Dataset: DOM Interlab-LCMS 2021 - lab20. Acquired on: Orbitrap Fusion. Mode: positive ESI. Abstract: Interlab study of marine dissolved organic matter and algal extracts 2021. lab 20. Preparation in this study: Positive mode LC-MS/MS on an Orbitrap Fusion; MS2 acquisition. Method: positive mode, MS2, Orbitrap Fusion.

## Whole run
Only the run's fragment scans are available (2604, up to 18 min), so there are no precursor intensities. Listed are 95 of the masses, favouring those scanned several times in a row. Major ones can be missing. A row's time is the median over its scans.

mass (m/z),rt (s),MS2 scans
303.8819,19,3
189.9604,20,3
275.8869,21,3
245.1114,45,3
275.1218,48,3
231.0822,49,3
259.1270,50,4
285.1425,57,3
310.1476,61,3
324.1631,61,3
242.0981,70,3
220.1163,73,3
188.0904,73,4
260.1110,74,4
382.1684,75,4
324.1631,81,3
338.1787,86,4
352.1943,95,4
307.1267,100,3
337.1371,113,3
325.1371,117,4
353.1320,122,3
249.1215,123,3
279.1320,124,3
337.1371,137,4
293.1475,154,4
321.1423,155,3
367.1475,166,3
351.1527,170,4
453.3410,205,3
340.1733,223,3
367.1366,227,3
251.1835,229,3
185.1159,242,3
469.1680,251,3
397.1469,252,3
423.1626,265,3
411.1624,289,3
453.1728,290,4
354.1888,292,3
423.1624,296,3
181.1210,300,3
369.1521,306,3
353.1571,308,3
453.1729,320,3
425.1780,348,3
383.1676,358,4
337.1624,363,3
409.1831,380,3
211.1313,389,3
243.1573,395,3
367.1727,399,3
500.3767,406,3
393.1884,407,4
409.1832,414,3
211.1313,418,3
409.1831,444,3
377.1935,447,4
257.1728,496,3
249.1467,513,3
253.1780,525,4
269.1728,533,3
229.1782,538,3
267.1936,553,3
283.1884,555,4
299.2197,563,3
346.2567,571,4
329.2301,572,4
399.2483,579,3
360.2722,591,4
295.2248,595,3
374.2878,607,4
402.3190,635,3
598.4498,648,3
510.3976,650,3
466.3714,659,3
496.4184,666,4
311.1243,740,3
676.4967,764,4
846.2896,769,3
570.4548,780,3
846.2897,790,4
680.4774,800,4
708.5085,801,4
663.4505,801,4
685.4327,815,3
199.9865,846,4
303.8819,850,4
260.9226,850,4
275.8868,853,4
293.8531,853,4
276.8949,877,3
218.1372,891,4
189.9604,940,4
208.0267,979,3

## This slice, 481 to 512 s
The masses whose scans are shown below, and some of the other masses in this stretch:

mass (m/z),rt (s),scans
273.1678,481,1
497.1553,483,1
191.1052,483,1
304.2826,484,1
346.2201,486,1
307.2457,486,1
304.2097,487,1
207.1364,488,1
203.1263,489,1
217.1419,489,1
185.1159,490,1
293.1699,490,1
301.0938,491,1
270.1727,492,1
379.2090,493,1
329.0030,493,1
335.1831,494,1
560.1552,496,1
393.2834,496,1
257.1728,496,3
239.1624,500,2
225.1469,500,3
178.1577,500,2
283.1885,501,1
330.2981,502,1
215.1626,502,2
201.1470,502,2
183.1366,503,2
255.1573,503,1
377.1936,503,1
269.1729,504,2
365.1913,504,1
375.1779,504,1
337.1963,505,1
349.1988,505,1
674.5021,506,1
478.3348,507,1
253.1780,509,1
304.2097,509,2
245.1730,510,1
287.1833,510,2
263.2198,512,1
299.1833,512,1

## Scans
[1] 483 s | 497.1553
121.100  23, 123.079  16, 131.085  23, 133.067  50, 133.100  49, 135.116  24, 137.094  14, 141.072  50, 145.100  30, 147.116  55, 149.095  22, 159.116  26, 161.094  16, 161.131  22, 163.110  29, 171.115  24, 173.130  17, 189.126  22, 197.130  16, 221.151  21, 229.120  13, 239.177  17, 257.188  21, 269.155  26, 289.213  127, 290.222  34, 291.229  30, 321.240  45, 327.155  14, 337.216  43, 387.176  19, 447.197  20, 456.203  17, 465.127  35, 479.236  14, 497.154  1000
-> Neutral losses: CH4O to 465.127. Small ions: 171.115 C13H15+, 163.110 C11H15O+, 161.131 C12H17+, 159.116 C12H15+, 149.095 C10H13O+, 147.116 C11H15+, 145.100 C11H13+, 137.094 C9H13O+, 135.116 C10H15+, 133.100 C10H13+, 131.085 C10H11+, 123.079 C8H11O+, 121.100 C9H13+.

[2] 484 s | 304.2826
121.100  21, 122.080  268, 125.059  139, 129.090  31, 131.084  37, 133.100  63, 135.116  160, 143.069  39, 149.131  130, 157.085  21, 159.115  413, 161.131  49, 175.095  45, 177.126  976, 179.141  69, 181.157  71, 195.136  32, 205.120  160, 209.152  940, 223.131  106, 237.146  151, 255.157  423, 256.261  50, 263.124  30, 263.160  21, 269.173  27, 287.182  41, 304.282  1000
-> Ion formula probably C17H38NO3+. This spectrum alone may not be enough to confirm it. Much of the strong signal is not assigned to this ion.

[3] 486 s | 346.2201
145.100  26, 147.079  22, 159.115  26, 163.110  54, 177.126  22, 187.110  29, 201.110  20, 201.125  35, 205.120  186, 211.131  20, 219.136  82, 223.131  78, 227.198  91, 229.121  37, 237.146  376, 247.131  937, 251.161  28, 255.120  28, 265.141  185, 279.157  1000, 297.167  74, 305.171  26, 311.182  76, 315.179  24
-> Likely formula C17H28O6 ([M+NH4]+, ion C17H32NO6+). Confidence 0.98.
Assigned peaks:
- 311.182: C17H27O5+ (loss of H2O + NH3)
- 297.167: C16H25O5+
- 279.157: C16H23O4+
- 265.141: C15H21O4+
- 247.131: C15H19O3+
- 237.146: C14H21O3+
- 227.198: C14H27O2+
- 219.136: C14H19O2+
- 163.110: C11H15O+

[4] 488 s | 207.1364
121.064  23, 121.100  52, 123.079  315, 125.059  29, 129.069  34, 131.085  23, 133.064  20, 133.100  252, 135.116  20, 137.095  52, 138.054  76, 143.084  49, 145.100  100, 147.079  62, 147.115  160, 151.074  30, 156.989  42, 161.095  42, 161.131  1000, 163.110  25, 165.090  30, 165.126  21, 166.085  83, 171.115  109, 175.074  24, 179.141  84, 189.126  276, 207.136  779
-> Composition C13H19O2+; not identified further. Confidence 1.00.
Assigned peaks:
- 207.136: precursor
- 189.126: C13H17O+ (loss of H2O)
- 179.141: C12H19O+ (loss of CO)
- 171.115: C13H15+ (loss of 2 H2O)
- 161.131: C12H17+ (loss of CH2O2)
- 161.095: C11H13O+ (loss of C2H6O)
- 147.115: C11H15+ (loss of C2H4O2)
- 147.079: C10H11O+ (loss of C3H8O)
- 145.100: C11H13+ (loss of C2H6O2)
- 143.084: C11H11+
- 137.095: C9H13O+ (loss of C4H6O)
- 133.100: C10H13+ (loss of C3H6O2)
- 123.079: C8H11O+ (loss of C5H8O)
- 121.100: C9H13+ (loss of C4H6O2)

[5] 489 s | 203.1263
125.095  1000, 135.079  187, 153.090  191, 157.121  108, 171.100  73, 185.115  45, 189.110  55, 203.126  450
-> Composition C10H19O4+; not identified further. Possibly formed in the source. Confidence 1.00.
Assigned peaks:
- 203.126: precursor
- 189.110: C9H17O4+ (loss of CH2)
- 185.115: C10H17O3+ (loss of H2O)
- 171.100: C9H15O3+ (loss of CH4O)
- 157.121: C9H17O2+ (loss of CH2O2)
- 153.090: C9H13O2+
- 135.079: C9H11O+
- 125.095: C8H13O+ (loss of C2H6O3)

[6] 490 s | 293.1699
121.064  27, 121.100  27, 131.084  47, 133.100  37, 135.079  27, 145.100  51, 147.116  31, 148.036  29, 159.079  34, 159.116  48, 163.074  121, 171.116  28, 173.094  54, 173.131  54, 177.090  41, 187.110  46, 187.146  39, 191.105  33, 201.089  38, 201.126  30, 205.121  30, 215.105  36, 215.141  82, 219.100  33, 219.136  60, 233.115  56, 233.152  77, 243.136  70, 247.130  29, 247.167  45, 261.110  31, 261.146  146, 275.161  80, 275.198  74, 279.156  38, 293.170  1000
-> Ion formula probably C15H26NaO4+. This spectrum alone may not be enough to confirm it. Confidence 0.51.
Assigned peaks:
- 293.170: precursor
- 233.152: C15H21O2+
- 219.136: C14H19O2+
- 215.141: C15H19O+
- 205.121: C13H17O2+
- 201.126: C14H17O+
- 191.105: C12H15O2+
- 187.146: C14H19+
- 187.110: C13H15O+
- 173.131: C13H17+
- 173.094: C12H13O+
- 171.116: C13H15+
- 159.116: C12H15+
- 159.079: C11H11O+
- 147.116: C11H15+
- 145.100: C11H13+
- 135.079: C9H11O+
- 133.100: C10H13+
- 131.084: C10H11+
- 121.100: C9H13+
- 121.064: C8H9O+

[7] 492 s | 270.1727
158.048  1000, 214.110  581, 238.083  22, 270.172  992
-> Tentatively CSc1nc(NC(C)(C)C)nc(NC(C)(C)C)n1 (C12H23N5S, [M+H]+). Confidence 0.51. Likely class: Triazines.
Possible structures for C12H23N5S [M+H]+ (probability):
- CSc1nc(NC(C)(C)C)nc(NC(C)(C)C)n1 (0.51)
- other (0.49)
Assigned peaks:
- 270.172: precursor
- 214.110: C8H16N5S+ (loss of C4H8)

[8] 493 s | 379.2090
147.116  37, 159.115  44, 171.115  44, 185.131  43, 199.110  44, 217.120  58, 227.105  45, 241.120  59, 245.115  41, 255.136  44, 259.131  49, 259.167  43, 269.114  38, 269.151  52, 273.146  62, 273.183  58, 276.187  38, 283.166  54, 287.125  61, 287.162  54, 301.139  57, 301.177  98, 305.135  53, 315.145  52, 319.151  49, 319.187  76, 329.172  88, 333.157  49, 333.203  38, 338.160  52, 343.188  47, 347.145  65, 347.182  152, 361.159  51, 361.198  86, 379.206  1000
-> Composition C21H31O6+; not identified further. Confidence 0.99.
Assigned peaks:
- 379.206: precursor
- 361.198: C21H29O5+ (loss of H2O)
- 347.182: C20H27O5+ (loss of CH4O)
- 343.188: C21H27O4+ (loss of 2 H2O)
- 333.203: C20H29O4+ (loss of CH2O2)
- 329.172: C20H25O4+
- 319.187: C19H27O4+ (loss of C2H4O2)
- 319.151: C18H23O5+ (loss of C3H8O)
- 305.135: C17H21O5+ (loss of C4H10O)
- 301.177: C19H25O3+ (loss of C2H6O3)
- 287.162: C18H23O3+ (loss of C3H8O3)
- 283.166: C19H23O2+
- 273.183: C18H25O2+
- 273.146: C17H21O3+
- 269.151: C18H21O2+
- 259.167: C17H23O2+
- 259.131: C16H19O3+
- 245.115: C15H17O3+
- 217.120: C14H17O2+
- 199.110: C14H15O+
- 185.131: C14H17+
- 171.115: C13H15+
- 159.115: C12H15+
- 147.116: C11H15+

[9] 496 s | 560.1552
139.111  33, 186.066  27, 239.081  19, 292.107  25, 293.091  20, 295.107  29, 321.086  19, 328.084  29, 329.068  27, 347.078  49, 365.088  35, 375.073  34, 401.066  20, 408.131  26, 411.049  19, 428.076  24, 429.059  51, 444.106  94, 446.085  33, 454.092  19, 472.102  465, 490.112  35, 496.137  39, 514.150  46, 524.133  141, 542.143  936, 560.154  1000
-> Best formula C29H18FN9O3 as [M+H]+; not identified further.
Assigned peaks:
- 560.154: precursor
- 542.143: C29H17FN9O2+ (loss of H2O)
- 524.133: C29H15FN9O+ (loss of 2 H2O)
- 514.150: C28H17FN9O+ (loss of CH2O2)
- 496.137: C28H15FN9+ (loss of CH2O2 + H2O)

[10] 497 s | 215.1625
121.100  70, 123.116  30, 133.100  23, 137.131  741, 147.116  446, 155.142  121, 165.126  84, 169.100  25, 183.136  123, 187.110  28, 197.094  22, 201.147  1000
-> Likely formula C12H22O3 ([M+H]+, ion C12H23O3+). Confidence 0.98.
Assigned peaks:
- 201.147: C11H21O3+ (loss of CH2)
- 183.136: C11H19O2+ (loss of CH4O)
- 165.126: C11H17O+
- 155.142: C10H19O+ (loss of C2H4O2)
- 147.116: C11H15+
- 137.131: C10H17+ (loss of C2H6O3)
- 121.100: C9H13+

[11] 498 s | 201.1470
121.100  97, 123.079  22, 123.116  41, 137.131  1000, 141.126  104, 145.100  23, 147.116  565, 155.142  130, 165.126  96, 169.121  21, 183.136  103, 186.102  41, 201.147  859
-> Composition C11H21O3+; not identified further. Confidence 1.00.
Assigned peaks:
- 201.147: precursor
- 183.136: C11H19O2+ (loss of H2O)
- 165.126: C11H17O+ (loss of 2 H2O)
- 155.142: C10H19O+ (loss of CH2O2)
- 147.116: C11H15+ (loss of 3 H2O)
- 141.126: C9H17O+ (loss of C2H4O2)
- 137.131: C10H17+ (loss of CH2O2 + H2O)
- 123.116: C9H15+ (loss of C2H6O3)
- 121.100: C9H13+

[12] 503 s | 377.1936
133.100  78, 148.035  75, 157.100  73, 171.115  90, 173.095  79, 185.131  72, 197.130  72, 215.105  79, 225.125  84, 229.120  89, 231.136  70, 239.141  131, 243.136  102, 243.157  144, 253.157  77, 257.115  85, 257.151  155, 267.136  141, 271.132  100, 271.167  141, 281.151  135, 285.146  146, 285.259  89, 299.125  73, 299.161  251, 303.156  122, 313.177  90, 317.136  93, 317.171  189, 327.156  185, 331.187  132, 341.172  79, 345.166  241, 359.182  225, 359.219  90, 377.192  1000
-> Likely formula C21H28O6 ([M+H]+, ion C21H29O6+). Confidence 0.87.
Assigned peaks:
- 377.192: precursor
- 359.182: C21H27O5+ (loss of H2O)
- 345.166: C20H25O5+ (loss of CH4O)
- 341.172: C21H25O4+ (loss of 2 H2O)
- 331.187: C20H27O4+ (loss of CH2O2)
- 327.156: C20H23O4+
- 317.171: C19H25O4+ (loss of C2H4O2)
- 317.136: C18H21O5+ (loss of C3H8O)
- 313.177: C20H25O3+ (loss of CH2O2 + H2O)
- 303.156: C18H23O4+ (loss of C3H6O2)
- 299.161: C19H23O3+ (loss of C2H6O3)
- 299.125: C18H19O4+
- 285.146: C18H21O3+ (loss of C3H8O3)
- 281.151: C19H21O2+
- 271.167: C18H23O2+
- 267.136: C18H19O2+
- 257.151: C17H21O2+
- 257.115: C16H17O3+
- 253.157: C18H21O+
- 243.157: C13H23O4+
- 243.136: C16H19O2+
- 239.141: C17H19O+
- 231.136: C15H19O2+
- 229.120: C15H17O2+
- 225.125: C16H17O+
- 215.105: C14H15O2+
- 197.130: C15H17+
- 185.131: C14H17+
- 173.095: C12H13O+
- 171.115: C13H15+
- 157.100: C12H13+
- 133.100: C10H13+

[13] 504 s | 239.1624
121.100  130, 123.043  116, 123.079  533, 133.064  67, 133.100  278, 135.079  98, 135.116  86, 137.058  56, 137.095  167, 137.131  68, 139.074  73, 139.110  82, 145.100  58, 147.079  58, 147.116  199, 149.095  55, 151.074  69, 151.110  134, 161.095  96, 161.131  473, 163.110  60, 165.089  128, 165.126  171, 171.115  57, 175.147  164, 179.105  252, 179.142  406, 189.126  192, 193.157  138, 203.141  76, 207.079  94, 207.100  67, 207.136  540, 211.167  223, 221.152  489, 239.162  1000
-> Composition C14H23O3+; not identified further. Confidence 1.00.
Assigned peaks:
- 239.162: precursor
- 221.152: C14H21O2+ (loss of H2O)
- 211.167: C13H23O2+ (loss of CO)
- 207.136: C13H19O2+ (loss of CH4O)
- 203.141: C14H19O+ (loss of 2 H2O)
- 193.157: C13H21O+ (loss of CH2O2)
- 189.126: C13H17O+
- 179.142: C12H19O+ (loss of C2H4O2)
- 179.105: C11H15O2+ (loss of C3H8O)
- 175.147: C13H19+ (loss of CH2O2 + H2O)
- 171.115: C13H15+
- 165.126: C11H17O+ (loss of C3H6O2)
- 165.089: C10H13O2+ (loss of C4H10O)
- 163.110: C11H15O+ (loss of C3H8O2)
- 161.131: C12H17+ (loss of C2H6O3)
- 161.095: C11H13O+
- 151.110: C10H15O+ (loss of C4H8O2)
- 151.074: C9H11O2+ (loss of C5H12O)
- 149.095: C10H13O+ (loss of C4H10O2)
- 147.116: C11H15+ (loss of C3H8O3)
- 145.100: C11H13+
- 139.110: C9H15O+
- 139.074: C8H11O2+
- 137.131: C10H17+
- 137.095: C9H13O+
- 137.058: C8H9O2+
- 135.116: C10H15+
- 135.079: C9H11O+
- 133.100: C10H13+
- 123.079: C8H11O+
- 123.043: C7H7O2+
- 121.100: C9H13+

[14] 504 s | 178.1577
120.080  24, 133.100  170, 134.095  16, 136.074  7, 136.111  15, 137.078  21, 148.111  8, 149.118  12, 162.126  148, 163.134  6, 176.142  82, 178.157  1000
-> Likely formula C12H19N ([M+H]+, ion C12H20N+). Confidence 0.98. Likely class: Benzene and substituted derivatives.
Possible structures for C12H19N [M+H]+ (probability):
- 2,6-Diisopropylaniline, CC(C)c1cccc(C(C)C)c1N (0.31)
- other (0.69)
Assigned peaks:
- 178.157: precursor
- 162.126: C11H16N+ (loss of CH4)
- 148.111: C10H14N+ (loss of C2H6)
- 136.111: C9H14N+ (loss of C3H6)
- 134.095: C9H12N+ (loss of C3H8)
- 133.100: C10H13+ (loss of C2H7N)
- 120.080: C8H10N+ (loss of C4H10)

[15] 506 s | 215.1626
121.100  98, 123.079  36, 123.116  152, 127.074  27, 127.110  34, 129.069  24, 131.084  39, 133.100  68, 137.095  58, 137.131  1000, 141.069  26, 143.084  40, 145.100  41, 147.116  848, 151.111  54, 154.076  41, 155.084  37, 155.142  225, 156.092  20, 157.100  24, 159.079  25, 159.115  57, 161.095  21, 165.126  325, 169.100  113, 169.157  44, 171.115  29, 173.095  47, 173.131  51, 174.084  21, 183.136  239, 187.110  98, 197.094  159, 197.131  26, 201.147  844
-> Likely formula C12H22O3 ([M+H]+, ion C12H23O3+). Confidence 0.98.
Assigned peaks:
- 201.147: C11H21O3+ (loss of CH2)
- 183.136: C11H19O2+ (loss of CH4O)
- 169.157: C11H21O+ (loss of CH2O2)
- 165.126: C11H17O+
- 155.142: C10H19O+ (loss of C2H4O2)
- 151.111: C10H15O+
- 147.116: C11H15+
- 145.100: C11H13+
- 137.131: C10H17+ (loss of C2H6O3)
- 137.095: C9H13O+
- 133.100: C10H13+
- 123.116: C9H15+ (loss of C3H8O3)
- 121.100: C9H13+

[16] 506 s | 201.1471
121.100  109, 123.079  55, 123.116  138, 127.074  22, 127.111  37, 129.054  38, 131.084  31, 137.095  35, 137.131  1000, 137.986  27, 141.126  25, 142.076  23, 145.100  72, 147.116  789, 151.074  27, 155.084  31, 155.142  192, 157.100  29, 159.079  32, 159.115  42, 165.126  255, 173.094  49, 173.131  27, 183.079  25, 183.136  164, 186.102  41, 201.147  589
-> Composition C11H21O3+; not identified further. Confidence 1.00.
Assigned peaks:
- 201.147: precursor
- 183.136: C11H19O2+ (loss of H2O)
- 165.126: C11H17O+ (loss of 2 H2O)
- 155.142: C10H19O+ (loss of CH2O2)
- 147.116: C11H15+ (loss of 3 H2O)
- 137.131: C10H17+ (loss of CH2O2 + H2O)
- 123.116: C9H15+ (loss of C2H6O3)
- 123.079: C8H11O+
- 121.100: C9H13+

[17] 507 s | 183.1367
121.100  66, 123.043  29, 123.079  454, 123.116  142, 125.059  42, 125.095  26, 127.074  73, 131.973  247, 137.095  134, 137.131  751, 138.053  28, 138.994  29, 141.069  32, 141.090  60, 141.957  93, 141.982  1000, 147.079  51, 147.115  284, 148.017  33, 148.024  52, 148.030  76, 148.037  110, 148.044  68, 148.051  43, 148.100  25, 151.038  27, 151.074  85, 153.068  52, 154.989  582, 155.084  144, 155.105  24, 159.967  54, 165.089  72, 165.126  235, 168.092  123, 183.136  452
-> Composition C11H19O2+; not identified further.

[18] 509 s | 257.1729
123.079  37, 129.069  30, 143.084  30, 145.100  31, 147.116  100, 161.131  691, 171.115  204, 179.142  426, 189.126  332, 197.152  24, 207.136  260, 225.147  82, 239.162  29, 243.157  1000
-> Composition C14H25O4+; not identified further. Confidence 1.00.
Assigned peaks:
- 243.157: C13H23O4+ (loss of CH2)
- 225.147: C13H21O3+ (loss of CH4O)
- 207.136: C13H19O2+
- 189.126: C13H17O+
- 179.142: C12H19O+ (loss of C2H6O3)
- 171.115: C13H15+
- 161.131: C12H17+
- 147.116: C11H15+

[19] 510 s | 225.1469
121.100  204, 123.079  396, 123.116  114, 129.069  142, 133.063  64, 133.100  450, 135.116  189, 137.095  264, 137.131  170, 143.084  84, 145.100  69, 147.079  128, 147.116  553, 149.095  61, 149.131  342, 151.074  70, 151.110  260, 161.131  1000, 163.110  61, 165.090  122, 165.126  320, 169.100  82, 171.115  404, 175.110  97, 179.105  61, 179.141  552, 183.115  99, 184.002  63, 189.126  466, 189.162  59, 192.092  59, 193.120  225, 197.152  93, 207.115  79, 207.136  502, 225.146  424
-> Composition C13H21O3+; not identified further. Confidence 1.00.
Assigned peaks:
- 225.146: precursor
- 207.136: C13H19O2+ (loss of H2O)
- 197.152: C12H21O2+ (loss of CO)
- 193.120: C12H17O2+ (loss of CH4O)
- 189.126: C13H17O+ (loss of 2 H2O)
- 179.141: C12H19O+ (loss of CH2O2)
- 179.105: C11H15O2+ (loss of C2H6O)
- 175.110: C12H15O+
- 171.115: C13H15+ (loss of 3 H2O)
- 165.126: C11H17O+ (loss of C2H4O2)
- 165.090: C10H13O2+ (loss of C3H8O)
- 163.110: C11H15O+ (loss of C2H6O2)
- 161.131: C12H17+ (loss of CH2O2 + H2O)
- 151.110: C10H15O+ (loss of C3H6O2)
- 151.074: C9H11O2+ (loss of C4H10O)
- 149.131: C11H17+ (loss of C2H4O3)
- 149.095: C10H13O+ (loss of C3H8O2)
- 147.116: C11H15+ (loss of C2H6O3)
- 147.079: C10H11O+
- 145.100: C11H13+
- 143.084: C11H11+
- 137.131: C10H17+ (loss of C3H4O3)
- 137.095: C9H13O+ (loss of C4H8O2)
- 135.116: C10H15+ (loss of C3H6O3)
- 133.100: C10H13+ (loss of C3H8O3)
- 129.069: C10H9+
- 123.116: C9H15+
- 123.079: C8H11O+
- 121.100: C9H13+

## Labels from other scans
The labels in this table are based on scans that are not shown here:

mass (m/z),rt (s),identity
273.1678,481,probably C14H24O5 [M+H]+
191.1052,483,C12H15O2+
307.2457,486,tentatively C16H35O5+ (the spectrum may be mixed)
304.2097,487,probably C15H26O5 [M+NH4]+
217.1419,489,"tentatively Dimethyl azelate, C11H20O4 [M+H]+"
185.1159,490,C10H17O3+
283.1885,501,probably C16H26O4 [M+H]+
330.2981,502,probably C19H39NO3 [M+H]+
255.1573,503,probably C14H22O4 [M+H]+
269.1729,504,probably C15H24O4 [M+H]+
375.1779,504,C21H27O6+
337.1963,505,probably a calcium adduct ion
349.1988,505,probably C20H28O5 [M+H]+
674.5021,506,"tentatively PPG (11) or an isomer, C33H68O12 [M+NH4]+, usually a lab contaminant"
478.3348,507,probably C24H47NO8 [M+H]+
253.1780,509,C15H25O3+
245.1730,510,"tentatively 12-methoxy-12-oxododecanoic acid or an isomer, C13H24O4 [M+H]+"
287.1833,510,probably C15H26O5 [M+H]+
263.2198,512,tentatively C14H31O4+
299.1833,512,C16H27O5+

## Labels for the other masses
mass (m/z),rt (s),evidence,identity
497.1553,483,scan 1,not assigned
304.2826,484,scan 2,tentatively C17H38NO3+ (the spectrum may be mixed)
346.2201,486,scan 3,probably C17H28O6 [M+NH4]+
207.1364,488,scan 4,C13H19O2+
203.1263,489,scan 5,C10H19O4+
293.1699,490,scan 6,tentatively C15H26NaO4+
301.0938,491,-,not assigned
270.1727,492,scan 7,"tentatively CSc1nc(NC(C)(C)C)nc(NC(C)(C)C)n1, C12H23N5S [M+H]+"
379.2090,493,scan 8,C21H31O6+
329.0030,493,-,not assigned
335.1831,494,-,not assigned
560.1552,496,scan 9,probably C29H18FN9O3 [M+H]+
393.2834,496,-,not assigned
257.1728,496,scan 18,C14H25O4+
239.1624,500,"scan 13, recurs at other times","C14H23O3+ (perhaps background, or a peak's tail)"
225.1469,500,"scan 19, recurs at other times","C13H21O3+ (perhaps background, or a peak's tail)"
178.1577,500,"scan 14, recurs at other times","probably C12H19N [M+H]+ (perhaps background, or a peak's tail)"
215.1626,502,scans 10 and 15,probably C12H22O3 [M+H]+
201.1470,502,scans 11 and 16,C11H21O3+
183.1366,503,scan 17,probably C11H19O2+
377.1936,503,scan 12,probably C21H28O6 [M+H]+
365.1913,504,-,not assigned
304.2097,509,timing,probably [M+NH4]+ of the molecule that gives 287.1833 (C15H26O5)

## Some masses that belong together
- At 510 s, 2 masses probably come from one molecule, C15H26O5: 287.1833 [M+H]+ and 304.2097 [M+NH4]+.